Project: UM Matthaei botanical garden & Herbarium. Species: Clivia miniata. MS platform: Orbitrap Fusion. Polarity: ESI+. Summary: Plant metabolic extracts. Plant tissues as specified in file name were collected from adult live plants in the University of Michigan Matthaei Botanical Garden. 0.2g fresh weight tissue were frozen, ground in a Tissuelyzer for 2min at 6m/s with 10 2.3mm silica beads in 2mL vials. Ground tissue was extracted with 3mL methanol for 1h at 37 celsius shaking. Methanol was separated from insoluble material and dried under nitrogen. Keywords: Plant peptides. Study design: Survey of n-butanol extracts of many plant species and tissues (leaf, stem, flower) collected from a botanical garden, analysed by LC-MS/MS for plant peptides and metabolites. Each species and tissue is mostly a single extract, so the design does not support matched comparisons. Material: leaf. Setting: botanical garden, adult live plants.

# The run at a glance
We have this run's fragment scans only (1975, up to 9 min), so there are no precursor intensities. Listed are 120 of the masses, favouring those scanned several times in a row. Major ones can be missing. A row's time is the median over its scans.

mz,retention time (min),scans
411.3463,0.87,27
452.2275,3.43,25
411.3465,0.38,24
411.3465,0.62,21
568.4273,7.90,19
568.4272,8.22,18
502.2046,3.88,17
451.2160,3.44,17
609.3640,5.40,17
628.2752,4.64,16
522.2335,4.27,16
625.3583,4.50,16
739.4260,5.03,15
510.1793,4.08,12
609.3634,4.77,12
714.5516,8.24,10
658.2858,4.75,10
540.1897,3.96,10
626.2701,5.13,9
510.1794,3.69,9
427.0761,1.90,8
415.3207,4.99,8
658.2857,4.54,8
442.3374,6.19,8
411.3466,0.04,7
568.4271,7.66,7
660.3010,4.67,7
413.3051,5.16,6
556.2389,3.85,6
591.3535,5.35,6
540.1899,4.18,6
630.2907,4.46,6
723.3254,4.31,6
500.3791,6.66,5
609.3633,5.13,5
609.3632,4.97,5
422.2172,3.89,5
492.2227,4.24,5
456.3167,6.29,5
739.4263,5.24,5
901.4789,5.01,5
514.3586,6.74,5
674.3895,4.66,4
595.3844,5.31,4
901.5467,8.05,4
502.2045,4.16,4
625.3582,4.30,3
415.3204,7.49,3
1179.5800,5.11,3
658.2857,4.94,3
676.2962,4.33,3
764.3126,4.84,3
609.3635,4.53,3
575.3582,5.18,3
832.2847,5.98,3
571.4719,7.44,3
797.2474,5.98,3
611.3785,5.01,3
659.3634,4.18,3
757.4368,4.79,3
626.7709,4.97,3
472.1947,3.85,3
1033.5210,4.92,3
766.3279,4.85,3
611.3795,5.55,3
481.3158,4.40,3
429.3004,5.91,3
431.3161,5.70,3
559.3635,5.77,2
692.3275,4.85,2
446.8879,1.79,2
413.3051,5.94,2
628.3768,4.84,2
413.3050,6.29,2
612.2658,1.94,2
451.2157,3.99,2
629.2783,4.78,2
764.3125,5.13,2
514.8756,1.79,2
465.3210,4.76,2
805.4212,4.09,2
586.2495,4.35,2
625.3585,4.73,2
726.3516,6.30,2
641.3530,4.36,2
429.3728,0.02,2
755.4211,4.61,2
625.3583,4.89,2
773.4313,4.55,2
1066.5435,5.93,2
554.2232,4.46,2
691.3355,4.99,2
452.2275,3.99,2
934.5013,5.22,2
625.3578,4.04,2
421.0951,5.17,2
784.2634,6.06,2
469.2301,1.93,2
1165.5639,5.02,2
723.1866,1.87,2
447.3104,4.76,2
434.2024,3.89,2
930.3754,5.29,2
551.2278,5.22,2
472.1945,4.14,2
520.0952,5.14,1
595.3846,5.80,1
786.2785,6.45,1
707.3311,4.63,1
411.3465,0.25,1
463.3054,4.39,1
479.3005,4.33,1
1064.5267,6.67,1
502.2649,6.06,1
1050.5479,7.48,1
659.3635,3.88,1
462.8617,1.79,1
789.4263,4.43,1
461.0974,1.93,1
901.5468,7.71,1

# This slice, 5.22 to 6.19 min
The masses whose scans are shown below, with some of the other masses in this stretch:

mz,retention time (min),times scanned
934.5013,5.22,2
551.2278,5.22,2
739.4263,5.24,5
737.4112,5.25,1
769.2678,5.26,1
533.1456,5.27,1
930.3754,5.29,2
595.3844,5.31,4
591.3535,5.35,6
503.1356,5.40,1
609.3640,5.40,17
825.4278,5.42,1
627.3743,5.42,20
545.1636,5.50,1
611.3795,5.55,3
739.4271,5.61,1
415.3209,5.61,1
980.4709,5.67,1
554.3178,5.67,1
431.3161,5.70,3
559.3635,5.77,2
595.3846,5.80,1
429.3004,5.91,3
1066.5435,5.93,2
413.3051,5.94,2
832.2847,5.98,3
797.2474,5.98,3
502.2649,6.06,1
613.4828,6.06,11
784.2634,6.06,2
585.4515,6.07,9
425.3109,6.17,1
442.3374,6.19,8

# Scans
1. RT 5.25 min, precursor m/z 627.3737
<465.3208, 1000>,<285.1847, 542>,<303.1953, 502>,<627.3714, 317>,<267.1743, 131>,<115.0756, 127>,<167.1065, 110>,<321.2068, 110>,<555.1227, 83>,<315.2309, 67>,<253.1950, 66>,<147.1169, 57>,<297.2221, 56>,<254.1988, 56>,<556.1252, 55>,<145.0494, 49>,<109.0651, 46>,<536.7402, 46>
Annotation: C33H55O11+; most likely C33H54O11 as [M+H]+. No structure assigned. Estimated probability 0.94. Likely class: Steroids and steroid derivatives.
Peak formulas, by exact mass:
109.0651: C7H9O+
115.0756: C6H11O2+
145.0494: C6H9O4+
147.1169: C11H15+
167.1065: C10H15O2+
253.1950: C19H25+
267.1743: C19H23O+
285.1847: C19H25O2+
297.2221: C21H29O+
303.1953: C19H27O3+
315.2309: C21H31O2+
321.2068: C19H29O4+
465.3208: C27H45O6+ (loss of C6H10O5)
627.3714: C33H55O11+ (precursor)

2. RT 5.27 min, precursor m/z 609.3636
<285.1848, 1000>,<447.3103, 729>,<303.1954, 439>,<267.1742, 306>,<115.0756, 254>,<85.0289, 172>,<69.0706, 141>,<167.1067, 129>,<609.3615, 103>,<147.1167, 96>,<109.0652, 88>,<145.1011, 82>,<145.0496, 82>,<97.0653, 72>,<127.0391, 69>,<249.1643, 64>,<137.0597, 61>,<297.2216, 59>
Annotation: C33H53O10+; most likely C33H52O10 as [M+H]+. No structure assigned. Estimated probability 0.75.
Peak formulas, by exact mass:
69.0706: C5H9+
85.0289: C4H5O2+
97.0653: C6H9O+
109.0652: C7H9O+
115.0756: C6H11O2+
127.0391: C6H7O3+
137.0597: C8H9O2+
145.0496: C6H9O4+
145.1011: C11H13+
147.1167: C11H15+
167.1067: C10H15O2+
249.1643: C19H21+
267.1742: C19H23O+
285.1848: C19H25O2+
297.2216: C21H29O+
303.1954: C19H27O3+
447.3103: C27H43O5+ (loss of C6H10O5)
609.3615: C33H53O10+ (precursor)

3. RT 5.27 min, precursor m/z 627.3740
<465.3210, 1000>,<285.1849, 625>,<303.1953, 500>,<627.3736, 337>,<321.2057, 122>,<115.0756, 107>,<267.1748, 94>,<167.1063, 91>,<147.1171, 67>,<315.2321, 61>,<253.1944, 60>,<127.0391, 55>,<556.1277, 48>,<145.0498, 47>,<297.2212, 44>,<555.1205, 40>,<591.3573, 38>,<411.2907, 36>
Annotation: C33H55O11+; most likely C33H54O11 as [M+H]+. No structure assigned. Estimated probability 0.95.
Peak formulas, by exact mass:
115.0756: C6H11O2+
127.0391: C6H7O3+
145.0498: C6H9O4+
147.1171: C11H15+
167.1063: C10H15O2+
253.1944: C19H25+
267.1748: C19H23O+
285.1849: C19H25O2+
297.2212: C21H29O+
303.1953: C19H27O3+
315.2321: C21H31O2+
321.2057: C19H29O4+
465.3210: C27H45O6+ (loss of C6H10O5)
627.3736: C33H55O11+ (precursor)

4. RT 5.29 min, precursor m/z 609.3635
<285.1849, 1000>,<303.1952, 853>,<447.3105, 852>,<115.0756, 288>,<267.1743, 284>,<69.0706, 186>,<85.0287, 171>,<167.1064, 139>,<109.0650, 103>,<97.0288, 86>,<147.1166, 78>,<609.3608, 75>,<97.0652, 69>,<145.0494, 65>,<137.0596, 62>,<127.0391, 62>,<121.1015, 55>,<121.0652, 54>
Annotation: C33H53O10+; most likely C33H52O10 as [M+H]+. No structure assigned. Estimated probability 0.76.
Peak formulas, by exact mass:
69.0706: C5H9+
85.0287: C4H5O2+
97.0288: C5H5O2+
97.0652: C6H9O+
109.0650: C7H9O+
115.0756: C6H11O2+
121.0652: C8H9O+
121.1015: C9H13+
127.0391: C6H7O3+
137.0596: C8H9O2+
145.0494: C6H9O4+
147.1166: C11H15+
167.1064: C10H15O2+
267.1743: C19H23O+
285.1849: C19H25O2+
303.1952: C19H27O3+
447.3105: C27H43O5+ (loss of C6H10O5)
609.3608: C33H53O10+ (precursor)

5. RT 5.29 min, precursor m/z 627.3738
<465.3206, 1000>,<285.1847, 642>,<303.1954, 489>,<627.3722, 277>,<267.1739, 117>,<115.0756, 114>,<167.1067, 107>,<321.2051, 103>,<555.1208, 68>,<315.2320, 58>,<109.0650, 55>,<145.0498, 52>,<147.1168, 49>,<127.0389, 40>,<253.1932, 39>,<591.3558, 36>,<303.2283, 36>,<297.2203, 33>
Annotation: C33H55O11+; most likely C33H54O11 as [M+H]+. No structure assigned. Estimated probability 0.95.
Peak formulas, by exact mass:
109.0650: C7H9O+
115.0756: C6H11O2+
145.0498: C6H9O4+
147.1168: C11H15+
167.1067: C10H15O2+
267.1739: C19H23O+
285.1847: C19H25O2+
303.1954: C19H27O3+
315.2320: C21H31O2+
321.2051: C19H29O4+
465.3206: C27H45O6+ (loss of C6H10O5)
627.3722: C33H55O11+ (precursor)

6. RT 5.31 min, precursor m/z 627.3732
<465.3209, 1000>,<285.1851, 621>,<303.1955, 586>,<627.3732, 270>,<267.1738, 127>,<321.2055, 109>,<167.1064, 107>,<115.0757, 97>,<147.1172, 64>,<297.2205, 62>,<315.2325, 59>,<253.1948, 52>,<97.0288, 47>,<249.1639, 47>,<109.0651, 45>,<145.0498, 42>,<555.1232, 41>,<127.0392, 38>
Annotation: Ion formula C33H55O11+; adduct and structure open. Estimated probability 1.00. Likely class: Steroids and steroid derivatives.
Peak formulas, by exact mass:
97.0288: C5H5O2+
109.0651: C7H9O+
115.0757: C6H11O2+
145.0498: C6H9O4+
147.1172: C11H15+
167.1064: C10H15O2+
249.1639: C19H21+
253.1948: C19H25+
267.1738: C19H23O+
285.1851: C19H25O2+
297.2205: C21H29O+
303.1955: C19H27O3+
315.2325: C21H31O2+
321.2055: C19H29O4+
465.3209: C27H45O6+ (loss of C6H10O5)
627.3732: C33H55O11+ (precursor)

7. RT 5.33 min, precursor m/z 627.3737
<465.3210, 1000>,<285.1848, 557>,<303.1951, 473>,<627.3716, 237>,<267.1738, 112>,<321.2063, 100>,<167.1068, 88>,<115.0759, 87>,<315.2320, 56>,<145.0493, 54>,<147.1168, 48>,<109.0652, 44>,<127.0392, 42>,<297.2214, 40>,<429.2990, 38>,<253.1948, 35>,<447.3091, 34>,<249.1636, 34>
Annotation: C33H55O11+; most likely C33H54O11 as [M+H]+. No structure assigned. Estimated probability 0.95. Likely class: Steroids and steroid derivatives.
Peak formulas, by exact mass:
109.0652: C7H9O+
115.0759: C6H11O2+
127.0392: C6H7O3+
145.0493: C6H9O4+
147.1168: C11H15+
167.1068: C10H15O2+
267.1738: C19H23O+
285.1848: C19H25O2+
297.2214: C21H29O+
303.1951: C19H27O3+
315.2320: C21H31O2+
321.2063: C19H29O4+
465.3210: C27H45O6+ (loss of C6H10O5)
627.3716: C33H55O11+ (precursor)

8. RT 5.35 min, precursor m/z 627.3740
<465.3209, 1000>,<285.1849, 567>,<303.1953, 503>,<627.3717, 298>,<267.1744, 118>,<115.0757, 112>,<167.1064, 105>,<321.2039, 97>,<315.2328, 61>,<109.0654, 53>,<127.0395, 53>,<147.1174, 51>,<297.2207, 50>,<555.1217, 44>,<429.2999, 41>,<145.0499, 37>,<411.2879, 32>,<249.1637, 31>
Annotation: C33H55O11+; most likely C33H54O11 as [M+H]+. No structure assigned. Estimated probability 0.95.
Peak formulas, by exact mass:
109.0654: C7H9O+
115.0757: C6H11O2+
127.0395: C6H7O3+
147.1174: C11H15+
167.1064: C10H15O2+
267.1744: C19H23O+
285.1849: C19H25O2+
297.2207: C21H29O+
303.1953: C19H27O3+
315.2328: C21H31O2+
429.2999: C27H41O4+ (loss of C6H14O7)
465.3209: C27H45O6+ (loss of C6H10O5)
627.3717: C33H55O11+ (precursor)

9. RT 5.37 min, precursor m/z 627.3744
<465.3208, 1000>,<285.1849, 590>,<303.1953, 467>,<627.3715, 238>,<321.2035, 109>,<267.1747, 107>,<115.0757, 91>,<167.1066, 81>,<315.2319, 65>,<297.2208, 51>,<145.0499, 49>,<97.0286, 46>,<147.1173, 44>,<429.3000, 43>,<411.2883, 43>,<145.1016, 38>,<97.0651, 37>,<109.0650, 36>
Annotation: C33H55O11+; most likely C33H54O11 as [M+H]+. No structure assigned. Estimated probability 0.95.
Peak formulas, by exact mass:
97.0286: C5H5O2+
115.0757: C6H11O2+
145.0499: C6H9O4+
147.1173: C11H15+
167.1066: C10H15O2+
267.1747: C19H23O+
285.1849: C19H25O2+
297.2208: C21H29O+
303.1953: C19H27O3+
315.2319: C21H31O2+
429.3000: C27H41O4+ (loss of C6H14O7)
465.3208: C27H45O6+ (loss of C6H10O5)
627.3715: C33H55O11+ (precursor)

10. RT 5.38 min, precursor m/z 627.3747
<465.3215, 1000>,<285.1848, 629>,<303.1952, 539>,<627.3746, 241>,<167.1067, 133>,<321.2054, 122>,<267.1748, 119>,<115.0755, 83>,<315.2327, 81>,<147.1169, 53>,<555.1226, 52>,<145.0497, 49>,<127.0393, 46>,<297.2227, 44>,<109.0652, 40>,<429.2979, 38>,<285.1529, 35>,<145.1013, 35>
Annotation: C33H55O11+; most likely C33H54O11 as [M+H]+. No structure assigned. Estimated probability 0.95. Likely class: Steroids and steroid derivatives.
Peak formulas, by exact mass:
115.0755: C6H11O2+
127.0393: C6H7O3+
145.0497: C6H9O4+
147.1169: C11H15+
167.1067: C10H15O2+
267.1748: C19H23O+
285.1848: C19H25O2+
297.2227: C21H29O+
303.1952: C19H27O3+
315.2327: C21H31O2+
321.2054: C19H29O4+
465.3215: C27H45O6+ (loss of C6H10O5)
627.3746: C33H55O11+ (precursor)

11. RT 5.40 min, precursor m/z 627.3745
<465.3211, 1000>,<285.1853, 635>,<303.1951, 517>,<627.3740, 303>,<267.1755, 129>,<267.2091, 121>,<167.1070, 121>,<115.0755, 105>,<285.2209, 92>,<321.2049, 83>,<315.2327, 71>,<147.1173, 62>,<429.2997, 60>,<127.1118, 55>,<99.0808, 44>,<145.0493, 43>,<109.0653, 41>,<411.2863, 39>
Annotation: C33H55O11+; most likely C33H54O11 as [M+H]+. No structure assigned. Estimated probability 0.95.
Peak formulas, by exact mass:
99.0808: C6H11O+
109.0653: C7H9O+
115.0755: C6H11O2+
127.1118: C8H15O+
145.0493: C6H9O4+
147.1173: C11H15+
167.1070: C10H15O2+
267.1755: C19H23O+
285.1853: C19H25O2+
285.2209: C20H29O+
303.1951: C19H27O3+
315.2327: C21H31O2+
321.2049: C19H29O4+
429.2997: C27H41O4+ (loss of C6H14O7)
465.3211: C27H45O6+ (loss of C6H10O5)
627.3740: C33H55O11+ (precursor)

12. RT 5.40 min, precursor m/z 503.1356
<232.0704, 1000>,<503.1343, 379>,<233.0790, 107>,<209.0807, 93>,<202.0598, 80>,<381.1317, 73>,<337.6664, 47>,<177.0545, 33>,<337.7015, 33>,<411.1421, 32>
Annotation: Tentative formulas, best first: C23H28NaO9S+ 0.16.

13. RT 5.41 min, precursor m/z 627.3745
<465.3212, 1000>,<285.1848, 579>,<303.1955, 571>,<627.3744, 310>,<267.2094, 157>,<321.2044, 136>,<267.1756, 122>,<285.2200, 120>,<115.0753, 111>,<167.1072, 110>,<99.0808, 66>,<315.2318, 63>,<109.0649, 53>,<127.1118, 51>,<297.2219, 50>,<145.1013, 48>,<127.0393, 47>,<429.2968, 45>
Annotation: C33H55O11+; most likely C33H54O11 as [M+H]+. No structure assigned. Estimated probability 0.94.
Peak formulas, by exact mass:
99.0808: C6H11O+
109.0649: C7H9O+
115.0753: C6H11O2+
127.0393: C6H7O3+
127.1118: C8H15O+
145.1013: C11H13+
167.1072: C10H15O2+
267.1756: C19H23O+
285.1848: C19H25O2+
285.2200: C20H29O+
297.2219: C21H29O+
303.1955: C19H27O3+
315.2318: C21H31O2+
465.3212: C27H45O6+ (loss of C6H10O5)
627.3744: C33H55O11+ (precursor)

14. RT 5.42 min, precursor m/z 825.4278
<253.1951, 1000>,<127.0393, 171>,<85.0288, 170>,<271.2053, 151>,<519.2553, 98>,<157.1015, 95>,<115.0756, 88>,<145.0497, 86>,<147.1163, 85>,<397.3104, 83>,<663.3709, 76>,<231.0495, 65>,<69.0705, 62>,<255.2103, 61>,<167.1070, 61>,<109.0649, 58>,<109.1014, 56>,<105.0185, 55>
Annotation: Ion formula C42H65O16+; adduct and structure open. Estimated probability 0.93.
Peak formulas, by exact mass:
69.0705: C5H9+
85.0288: C4H5O2+
105.0185: C3H5O4+
109.0649: C7H9O+
109.1014: C8H13+
115.0756: C6H11O2+
127.0393: C6H7O3+
145.0497: C6H9O4+
147.1163: C11H15+
157.1015: C12H13+
167.1070: C10H15O2+
231.0495: C9H11O7+
253.1951: C19H25+
255.2103: C19H27+
271.2053: C19H27O+
397.3104: C27H41O2+
663.3709: C36H55O11+ (loss of C6H10O5)

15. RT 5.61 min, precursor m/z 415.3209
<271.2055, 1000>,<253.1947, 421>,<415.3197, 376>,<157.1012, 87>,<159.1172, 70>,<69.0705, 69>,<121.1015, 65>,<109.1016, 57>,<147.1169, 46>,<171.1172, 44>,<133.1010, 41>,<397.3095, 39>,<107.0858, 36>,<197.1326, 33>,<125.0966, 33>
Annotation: Neutral formula C27H42O3 ([M+H]+); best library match diosgenin, SMILES CC1CCC2(OC1)OC1CC3C4CC=C5CC(O)CCC5(C)C4CCC3(C)C1C2C.
Peak formulas, by exact mass:
107.0858: C8H11+
109.1016: C8H13+
121.1015: C9H13+
125.0966: C8H13O+
133.1010: C10H13+
147.1169: C11H15+
157.1012: C12H13+
159.1172: C12H15+
171.1172: C13H15+
197.1326: C15H17+
253.1947: C19H25+ (loss of C8H18O3)
271.2055: C19H27O+ (loss of C8H16O2)
415.3197: C27H43O3+ (precursor)

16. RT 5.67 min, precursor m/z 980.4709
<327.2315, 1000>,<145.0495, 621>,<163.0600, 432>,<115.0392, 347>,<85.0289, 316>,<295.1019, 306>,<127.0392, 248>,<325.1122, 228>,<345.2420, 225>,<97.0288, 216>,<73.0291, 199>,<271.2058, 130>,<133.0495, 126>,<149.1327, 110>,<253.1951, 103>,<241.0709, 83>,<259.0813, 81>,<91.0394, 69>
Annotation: C45H74NO22+; most likely C45H70O22 as [M+NH4]+. No structure assigned. Estimated probability 0.98.
Peak formulas, by exact mass:
73.0291: C3H5O2+
85.0289: C4H5O2+
91.0394: C3H7O3+
97.0288: C5H5O2+
115.0392: C5H7O3+
127.0392: C6H7O3+
133.0495: C5H9O4+
145.0495: C6H9O4+
149.1327: C11H17+
163.0600: C6H11O5+
241.0709: C11H13O6+
253.1951: C19H25+
259.0813: C11H15O7+
271.2058: C19H27O+
295.1019: C11H19O9+
325.1122: C12H21O10+
327.2315: C22H31O2+
345.2420: C22H33O3+

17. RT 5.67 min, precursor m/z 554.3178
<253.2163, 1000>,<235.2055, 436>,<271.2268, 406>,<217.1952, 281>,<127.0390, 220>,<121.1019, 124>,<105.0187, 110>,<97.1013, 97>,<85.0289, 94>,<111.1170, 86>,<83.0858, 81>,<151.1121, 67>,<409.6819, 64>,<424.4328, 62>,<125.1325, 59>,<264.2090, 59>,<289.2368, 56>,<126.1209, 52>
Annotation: C25H48NO12+; most likely C25H44O12 as [M+NH4]+. No structure assigned. Estimated probability 0.97.
Peak formulas, by exact mass:
83.0858: C6H11+
85.0289: C4H5O2+
97.1013: C7H13+
105.0187: C3H5O4+
111.1170: C8H15+
121.1019: C9H13+
125.1325: C9H17+
127.0390: C6H7O3+
151.1121: C10H15O+
217.1952: C16H25+
235.2055: C16H27O+
253.2163: C16H29O2+
271.2268: C16H31O3+
289.2368: C16H33O4+

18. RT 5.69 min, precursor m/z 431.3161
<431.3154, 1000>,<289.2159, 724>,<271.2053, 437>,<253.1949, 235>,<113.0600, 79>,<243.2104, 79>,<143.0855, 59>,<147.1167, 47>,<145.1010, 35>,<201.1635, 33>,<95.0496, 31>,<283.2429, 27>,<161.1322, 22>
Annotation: Ion formula C27H43O4+; adduct and structure open. Estimated probability 1.00.
Peak formulas, by exact mass:
95.0496: C6H7O+
113.0600: C6H9O2+
143.0855: C11H11+
145.1010: C11H13+
147.1167: C11H15+
201.1635: C15H21+
243.2104: C18H27+ (loss of C9H16O4)
253.1949: C19H25+ (loss of C8H18O4)
271.2053: C19H27O+ (loss of C8H16O3)
289.2159: C19H29O2+ (loss of C8H14O2)
431.3154: C27H43O4+ (precursor)

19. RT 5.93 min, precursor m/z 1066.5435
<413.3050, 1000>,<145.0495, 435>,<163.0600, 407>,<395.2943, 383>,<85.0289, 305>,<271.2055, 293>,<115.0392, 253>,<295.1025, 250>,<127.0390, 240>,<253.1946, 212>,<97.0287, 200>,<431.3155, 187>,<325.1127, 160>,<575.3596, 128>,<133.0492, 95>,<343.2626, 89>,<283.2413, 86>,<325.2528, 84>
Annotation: [M+NH4]+ of C50H80O23; a weak lead is Terrestrosin D, CC1CCC2(OC1)OC1CC3C4CCC5CC(OC6OC(CO)C(OC7OC(CO)C(O)C(OC8OCC(O)C(O)C8O)C7OC7OC(CO)C(O)C(O)C7O)C(O)C6O)CCC5(C)C4CC(=O)C3(C)C1C2C or something close to it. Estimated probability 0.54.
Peak formulas, by exact mass:
85.0289: C4H5O2+
97.0287: C5H5O2+
115.0392: C5H7O3+
127.0390: C6H7O3+
133.0492: C5H9O4+
145.0495: C6H9O4+
163.0600: C6H11O5+
253.1946: C19H25+
271.2055: C19H27O+
283.2413: C21H31+
295.1025: C11H19O9+
325.1127: C12H21O10+
325.2528: C23H33O+
343.2626: C23H35O2+
395.2943: C27H39O2+
413.3050: C27H41O3+
431.3155: C27H43O4+

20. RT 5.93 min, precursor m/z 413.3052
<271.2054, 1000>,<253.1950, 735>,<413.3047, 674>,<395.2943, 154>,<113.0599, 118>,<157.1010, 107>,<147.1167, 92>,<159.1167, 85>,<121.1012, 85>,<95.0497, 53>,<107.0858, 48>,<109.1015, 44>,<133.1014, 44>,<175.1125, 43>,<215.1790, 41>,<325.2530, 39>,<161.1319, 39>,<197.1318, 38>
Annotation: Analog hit: diosgenin | CC1CCC2(OC1)OC1CC3C4CC=C5CC(O)CCC5(C)C4CCC3(C)C1C2C | [M+H]+ | delta -2.0157 | -H2. 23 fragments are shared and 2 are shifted. Likely C27H40O3, observed as [M+H]+. The link is tentative.
Peak formulas, by exact mass:
107.0858: C8H11+
109.1015: C8H13+
121.1012: C9H13+
133.1014: C10H13+
147.1167: C11H15+
157.1010: C12H13+
159.1167: C12H15+
161.1319: C12H17+
175.1125: C12H15O+
197.1318: C15H17+
253.1950: C19H25+ (loss of C8H16O3)
271.2054: C19H27O+ (loss of C8H14O2)
413.3047: C27H41O3+ (precursor)

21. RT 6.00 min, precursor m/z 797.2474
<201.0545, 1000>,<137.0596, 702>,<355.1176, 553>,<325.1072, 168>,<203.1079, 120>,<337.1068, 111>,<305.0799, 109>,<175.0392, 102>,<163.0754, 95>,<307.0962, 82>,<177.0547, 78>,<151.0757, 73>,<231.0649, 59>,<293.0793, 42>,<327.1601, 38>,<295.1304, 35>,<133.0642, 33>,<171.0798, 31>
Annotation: Tentative composition C36H45O20+. A better scan would help confirm this. Estimated probability 0.66.
Peak formulas, by exact mass:
137.0596: C8H9O2+
151.0757: C9H11O2+
163.0754: C10H11O2+
175.0392: C10H7O3+
177.0547: C10H9O3+
201.0545: C12H9O3+
231.0649: C13H11O4+
305.0799: C19H13O4+
307.0962: C19H15O4+
325.1072: C19H17O5+
337.1068: C20H17O5+
355.1176: C20H19O6+

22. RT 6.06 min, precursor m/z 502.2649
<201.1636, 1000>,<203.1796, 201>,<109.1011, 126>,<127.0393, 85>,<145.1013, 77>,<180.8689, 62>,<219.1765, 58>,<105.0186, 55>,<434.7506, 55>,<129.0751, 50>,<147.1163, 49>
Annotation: C24H40NO10+; most likely C24H36O10 as [M+NH4]+. No structure assigned. Estimated probability 0.92.
Peak formulas, by exact mass:
105.0186: C3H5O4+
109.1011: C8H13+
127.0393: C6H7O3+
145.1013: C11H13+
147.1163: C11H15+
201.1636: C15H21+
203.1796: C15H23+

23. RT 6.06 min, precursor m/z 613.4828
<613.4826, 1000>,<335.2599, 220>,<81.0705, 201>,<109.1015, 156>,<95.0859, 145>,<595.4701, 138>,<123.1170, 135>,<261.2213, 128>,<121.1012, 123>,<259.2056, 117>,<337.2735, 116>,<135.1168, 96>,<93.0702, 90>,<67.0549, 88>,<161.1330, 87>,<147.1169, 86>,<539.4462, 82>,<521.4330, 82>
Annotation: Ion formula C39H65O5+; adduct and structure open. Estimated probability 1.00.
Peak formulas, by exact mass:
67.0549: C5H7+
81.0705: C6H9+
93.0702: C7H9+
95.0859: C7H11+
109.1015: C8H13+
121.1012: C9H13+
123.1170: C9H15+
135.1168: C10H15+
147.1169: C11H15+
161.1330: C12H17+
259.2056: C18H27O+
261.2213: C18H29O+
335.2599: C21H35O3+
337.2735: C21H37O3+
521.4330: C36H57O2+ (loss of C3H8O3)
539.4462: C36H59O3+ (loss of C3H6O2)
595.4701: C39H63O4+ (loss of H2O)
613.4826: C39H65O5+ (precursor)

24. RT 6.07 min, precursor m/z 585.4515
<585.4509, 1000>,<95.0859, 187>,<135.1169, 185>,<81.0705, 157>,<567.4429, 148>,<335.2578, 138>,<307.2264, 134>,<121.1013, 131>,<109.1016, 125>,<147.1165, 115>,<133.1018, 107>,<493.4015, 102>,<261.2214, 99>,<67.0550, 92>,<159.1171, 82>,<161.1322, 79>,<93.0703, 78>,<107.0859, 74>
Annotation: Ion formula C37H61O5+; adduct and structure open. Estimated probability 0.96.
Peak formulas, by exact mass:
67.0550: C5H7+
81.0705: C6H9+
93.0703: C7H9+
95.0859: C7H11+
107.0859: C8H11+
109.1016: C8H13+
121.1013: C9H13+
133.1018: C10H13+
135.1169: C10H15+
147.1165: C11H15+
159.1171: C12H15+
161.1322: C12H17+
261.2214: C18H29O+
307.2264: C19H31O3+
335.2578: C21H35O3+
567.4429: C37H59O4+ (loss of H2O)
585.4509: C37H61O5+ (precursor)

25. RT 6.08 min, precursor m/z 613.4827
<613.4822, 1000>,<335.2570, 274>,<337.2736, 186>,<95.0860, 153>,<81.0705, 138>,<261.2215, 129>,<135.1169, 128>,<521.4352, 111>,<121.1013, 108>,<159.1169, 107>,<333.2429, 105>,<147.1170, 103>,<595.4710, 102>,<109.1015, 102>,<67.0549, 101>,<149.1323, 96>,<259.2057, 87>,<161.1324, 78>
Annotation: Ion formula C39H65O5+; adduct and structure open. Estimated probability 1.00.
Peak formulas, by exact mass:
67.0549: C5H7+
81.0705: C6H9+
95.0860: C7H11+
109.1015: C8H13+
121.1013: C9H13+
135.1169: C10H15+
147.1170: C11H15+
149.1323: C11H17+
159.1169: C12H15+
161.1324: C12H17+
259.2057: C18H27O+
261.2215: C18H29O+
333.2429: C21H33O3+
335.2570: C21H35O3+
337.2736: C21H37O3+
521.4352: C36H57O2+ (loss of C3H8O3)
595.4710: C39H63O4+ (loss of H2O)
613.4822: C39H65O5+ (precursor)

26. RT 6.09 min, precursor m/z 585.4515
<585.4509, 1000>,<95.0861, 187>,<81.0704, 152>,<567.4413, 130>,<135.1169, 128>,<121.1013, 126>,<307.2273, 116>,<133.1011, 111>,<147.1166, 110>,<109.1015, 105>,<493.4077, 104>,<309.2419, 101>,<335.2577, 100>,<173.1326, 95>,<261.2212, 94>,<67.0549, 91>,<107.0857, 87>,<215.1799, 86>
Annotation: Ion formula C37H61O5+; adduct and structure open. Estimated probability 0.96.
Peak formulas, by exact mass:
67.0549: C5H7+
81.0704: C6H9+
95.0861: C7H11+
107.0857: C8H11+
109.1015: C8H13+
121.1013: C9H13+
133.1011: C10H13+
135.1169: C10H15+
147.1166: C11H15+
173.1326: C13H17+
215.1799: C16H23+
261.2212: C18H29O+
307.2273: C19H31O3+
309.2419: C19H33O3+
335.2577: C21H35O3+
567.4413: C37H59O4+ (loss of H2O)
585.4509: C37H61O5+ (precursor)

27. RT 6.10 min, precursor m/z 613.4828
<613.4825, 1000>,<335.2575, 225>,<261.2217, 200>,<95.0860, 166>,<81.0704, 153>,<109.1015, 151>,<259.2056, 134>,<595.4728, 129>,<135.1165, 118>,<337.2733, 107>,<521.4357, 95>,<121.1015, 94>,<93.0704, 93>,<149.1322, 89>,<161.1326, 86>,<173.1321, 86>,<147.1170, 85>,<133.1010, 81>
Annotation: Ion formula C39H65O5+; adduct and structure open. Estimated probability 1.00.
Peak formulas, by exact mass:
81.0704: C6H9+
93.0704: C7H9+
95.0860: C7H11+
109.1015: C8H13+
121.1015: C9H13+
133.1010: C10H13+
135.1165: C10H15+
147.1170: C11H15+
149.1322: C11H17+
161.1326: C12H17+
173.1321: C13H17+
259.2056: C18H27O+
261.2217: C18H29O+
335.2575: C21H35O3+
337.2733: C21H37O3+
521.4357: C36H57O2+ (loss of C3H8O3)
595.4728: C39H63O4+ (loss of H2O)
613.4825: C39H65O5+ (precursor)

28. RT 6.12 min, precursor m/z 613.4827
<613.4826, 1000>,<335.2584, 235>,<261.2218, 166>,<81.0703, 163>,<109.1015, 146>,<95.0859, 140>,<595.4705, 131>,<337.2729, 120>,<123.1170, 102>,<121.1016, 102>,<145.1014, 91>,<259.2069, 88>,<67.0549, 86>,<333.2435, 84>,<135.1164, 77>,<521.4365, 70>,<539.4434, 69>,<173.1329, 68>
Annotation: Ion formula C39H65O5+; adduct and structure open. Estimated probability 1.00.
Peak formulas, by exact mass:
67.0549: C5H7+
81.0703: C6H9+
95.0859: C7H11+
109.1015: C8H13+
121.1016: C9H13+
123.1170: C9H15+
135.1164: C10H15+
145.1014: C11H13+
173.1329: C13H17+
259.2069: C18H27O+
261.2218: C18H29O+
333.2435: C21H33O3+
335.2584: C21H35O3+
337.2729: C21H37O3+
521.4365: C36H57O2+ (loss of C3H8O3)
539.4434: C36H59O3+ (loss of C3H6O2)
595.4705: C39H63O4+ (loss of H2O)
613.4826: C39H65O5+ (precursor)

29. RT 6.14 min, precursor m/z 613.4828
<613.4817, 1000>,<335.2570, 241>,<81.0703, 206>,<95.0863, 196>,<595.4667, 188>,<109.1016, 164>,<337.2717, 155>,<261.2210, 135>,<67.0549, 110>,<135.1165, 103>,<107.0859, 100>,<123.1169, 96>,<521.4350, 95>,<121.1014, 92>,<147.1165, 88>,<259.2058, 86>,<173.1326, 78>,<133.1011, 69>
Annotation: Ion formula C39H65O5+; adduct and structure open. Estimated probability 1.00. Likely class: Glycerolipids.
Peak formulas, by exact mass:
67.0549: C5H7+
81.0703: C6H9+
95.0863: C7H11+
107.0859: C8H11+
109.1016: C8H13+
121.1014: C9H13+
123.1169: C9H15+
133.1011: C10H13+
135.1165: C10H15+
147.1165: C11H15+
173.1326: C13H17+
259.2058: C18H27O+
261.2210: C18H29O+
335.2570: C21H35O3+
521.4350: C36H57O2+ (loss of C3H8O3)
613.4817: C39H65O5+ (precursor)

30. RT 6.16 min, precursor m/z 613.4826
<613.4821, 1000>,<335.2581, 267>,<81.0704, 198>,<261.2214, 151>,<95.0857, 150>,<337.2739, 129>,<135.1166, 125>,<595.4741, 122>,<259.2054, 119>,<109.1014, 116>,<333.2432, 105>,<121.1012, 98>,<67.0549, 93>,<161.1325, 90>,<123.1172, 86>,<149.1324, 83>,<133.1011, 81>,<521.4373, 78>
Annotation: Ion formula C39H65O5+; adduct and structure open. Estimated probability 1.00.
Peak formulas, by exact mass:
67.0549: C5H7+
81.0704: C6H9+
95.0857: C7H11+
109.1014: C8H13+
121.1012: C9H13+
123.1172: C9H15+
133.1011: C10H13+
135.1166: C10H15+
149.1324: C11H17+
161.1325: C12H17+
259.2054: C18H27O+
261.2214: C18H29O+
333.2432: C21H33O3+
335.2581: C21H35O3+
337.2739: C21H37O3+
521.4373: C36H57O2+ (loss of C3H8O3)
595.4741: C39H63O4+ (loss of H2O)
613.4821: C39H65O5+ (precursor)

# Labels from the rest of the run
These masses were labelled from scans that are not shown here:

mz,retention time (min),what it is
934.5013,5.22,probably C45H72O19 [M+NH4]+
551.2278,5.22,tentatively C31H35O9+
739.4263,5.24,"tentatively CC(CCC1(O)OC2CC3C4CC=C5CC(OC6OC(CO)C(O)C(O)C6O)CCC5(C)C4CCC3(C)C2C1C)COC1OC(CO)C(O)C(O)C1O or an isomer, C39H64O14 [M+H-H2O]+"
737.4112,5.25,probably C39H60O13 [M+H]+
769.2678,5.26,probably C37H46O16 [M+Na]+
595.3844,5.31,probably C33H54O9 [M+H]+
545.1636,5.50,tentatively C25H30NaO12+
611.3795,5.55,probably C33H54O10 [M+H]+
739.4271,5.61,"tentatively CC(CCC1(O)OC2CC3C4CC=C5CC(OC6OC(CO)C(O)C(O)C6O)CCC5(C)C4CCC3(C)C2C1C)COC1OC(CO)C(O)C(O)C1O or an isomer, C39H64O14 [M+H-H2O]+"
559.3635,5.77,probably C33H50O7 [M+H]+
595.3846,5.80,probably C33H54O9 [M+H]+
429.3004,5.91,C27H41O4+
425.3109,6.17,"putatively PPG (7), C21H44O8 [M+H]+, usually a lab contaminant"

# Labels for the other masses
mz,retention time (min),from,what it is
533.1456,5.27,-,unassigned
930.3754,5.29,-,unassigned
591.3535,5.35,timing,probably [M+H-H2O]+ of the molecule that gives 609.3640 (C33H52O10)
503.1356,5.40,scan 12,unassigned
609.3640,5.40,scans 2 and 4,probably C33H52O10 [M+H]+
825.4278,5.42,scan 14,C42H65O16+
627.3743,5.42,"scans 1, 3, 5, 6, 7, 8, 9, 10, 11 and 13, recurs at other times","probably C33H54O11 [M+H]+ (perhaps background, or a peak's tail)"
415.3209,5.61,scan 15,"putatively diosgenin, C27H42O3 [M+H]+"
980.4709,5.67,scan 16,probably C45H70O22 [M+NH4]+
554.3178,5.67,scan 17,probably C25H44O12 [M+NH4]+
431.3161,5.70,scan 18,C27H43O4+
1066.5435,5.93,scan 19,"tentatively Terrestrosin D or an isomer, C50H80O23 [M+NH4]+"
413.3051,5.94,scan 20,probably C27H40O3 [M+H]+
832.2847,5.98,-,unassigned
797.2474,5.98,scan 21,tentatively C36H45O20+
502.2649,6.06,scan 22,probably C24H36O10 [M+NH4]+
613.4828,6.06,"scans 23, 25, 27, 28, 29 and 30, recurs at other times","C39H65O5+ (perhaps background, or a peak's tail)"
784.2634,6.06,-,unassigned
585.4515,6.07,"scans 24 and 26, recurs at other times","C37H61O5+ (perhaps background, or a peak's tail)"
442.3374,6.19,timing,"probably [M+NH4]+ of the molecule that gives 425.3109 (putatively PPG (7)), usually a lab contaminant"

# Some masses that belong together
- At 5.40 min, 2 masses probably come from one molecule, C33H52O10: 609.3640 [M+H]+ and 591.3535 [M+H-H2O]+.
- At 6.17 min, 2 masses probably come from one molecule, putatively PPG (7) (C21H44O8), usually a lab contaminant: 425.3109 [M+H]+ and 442.3374 [M+NH4]+.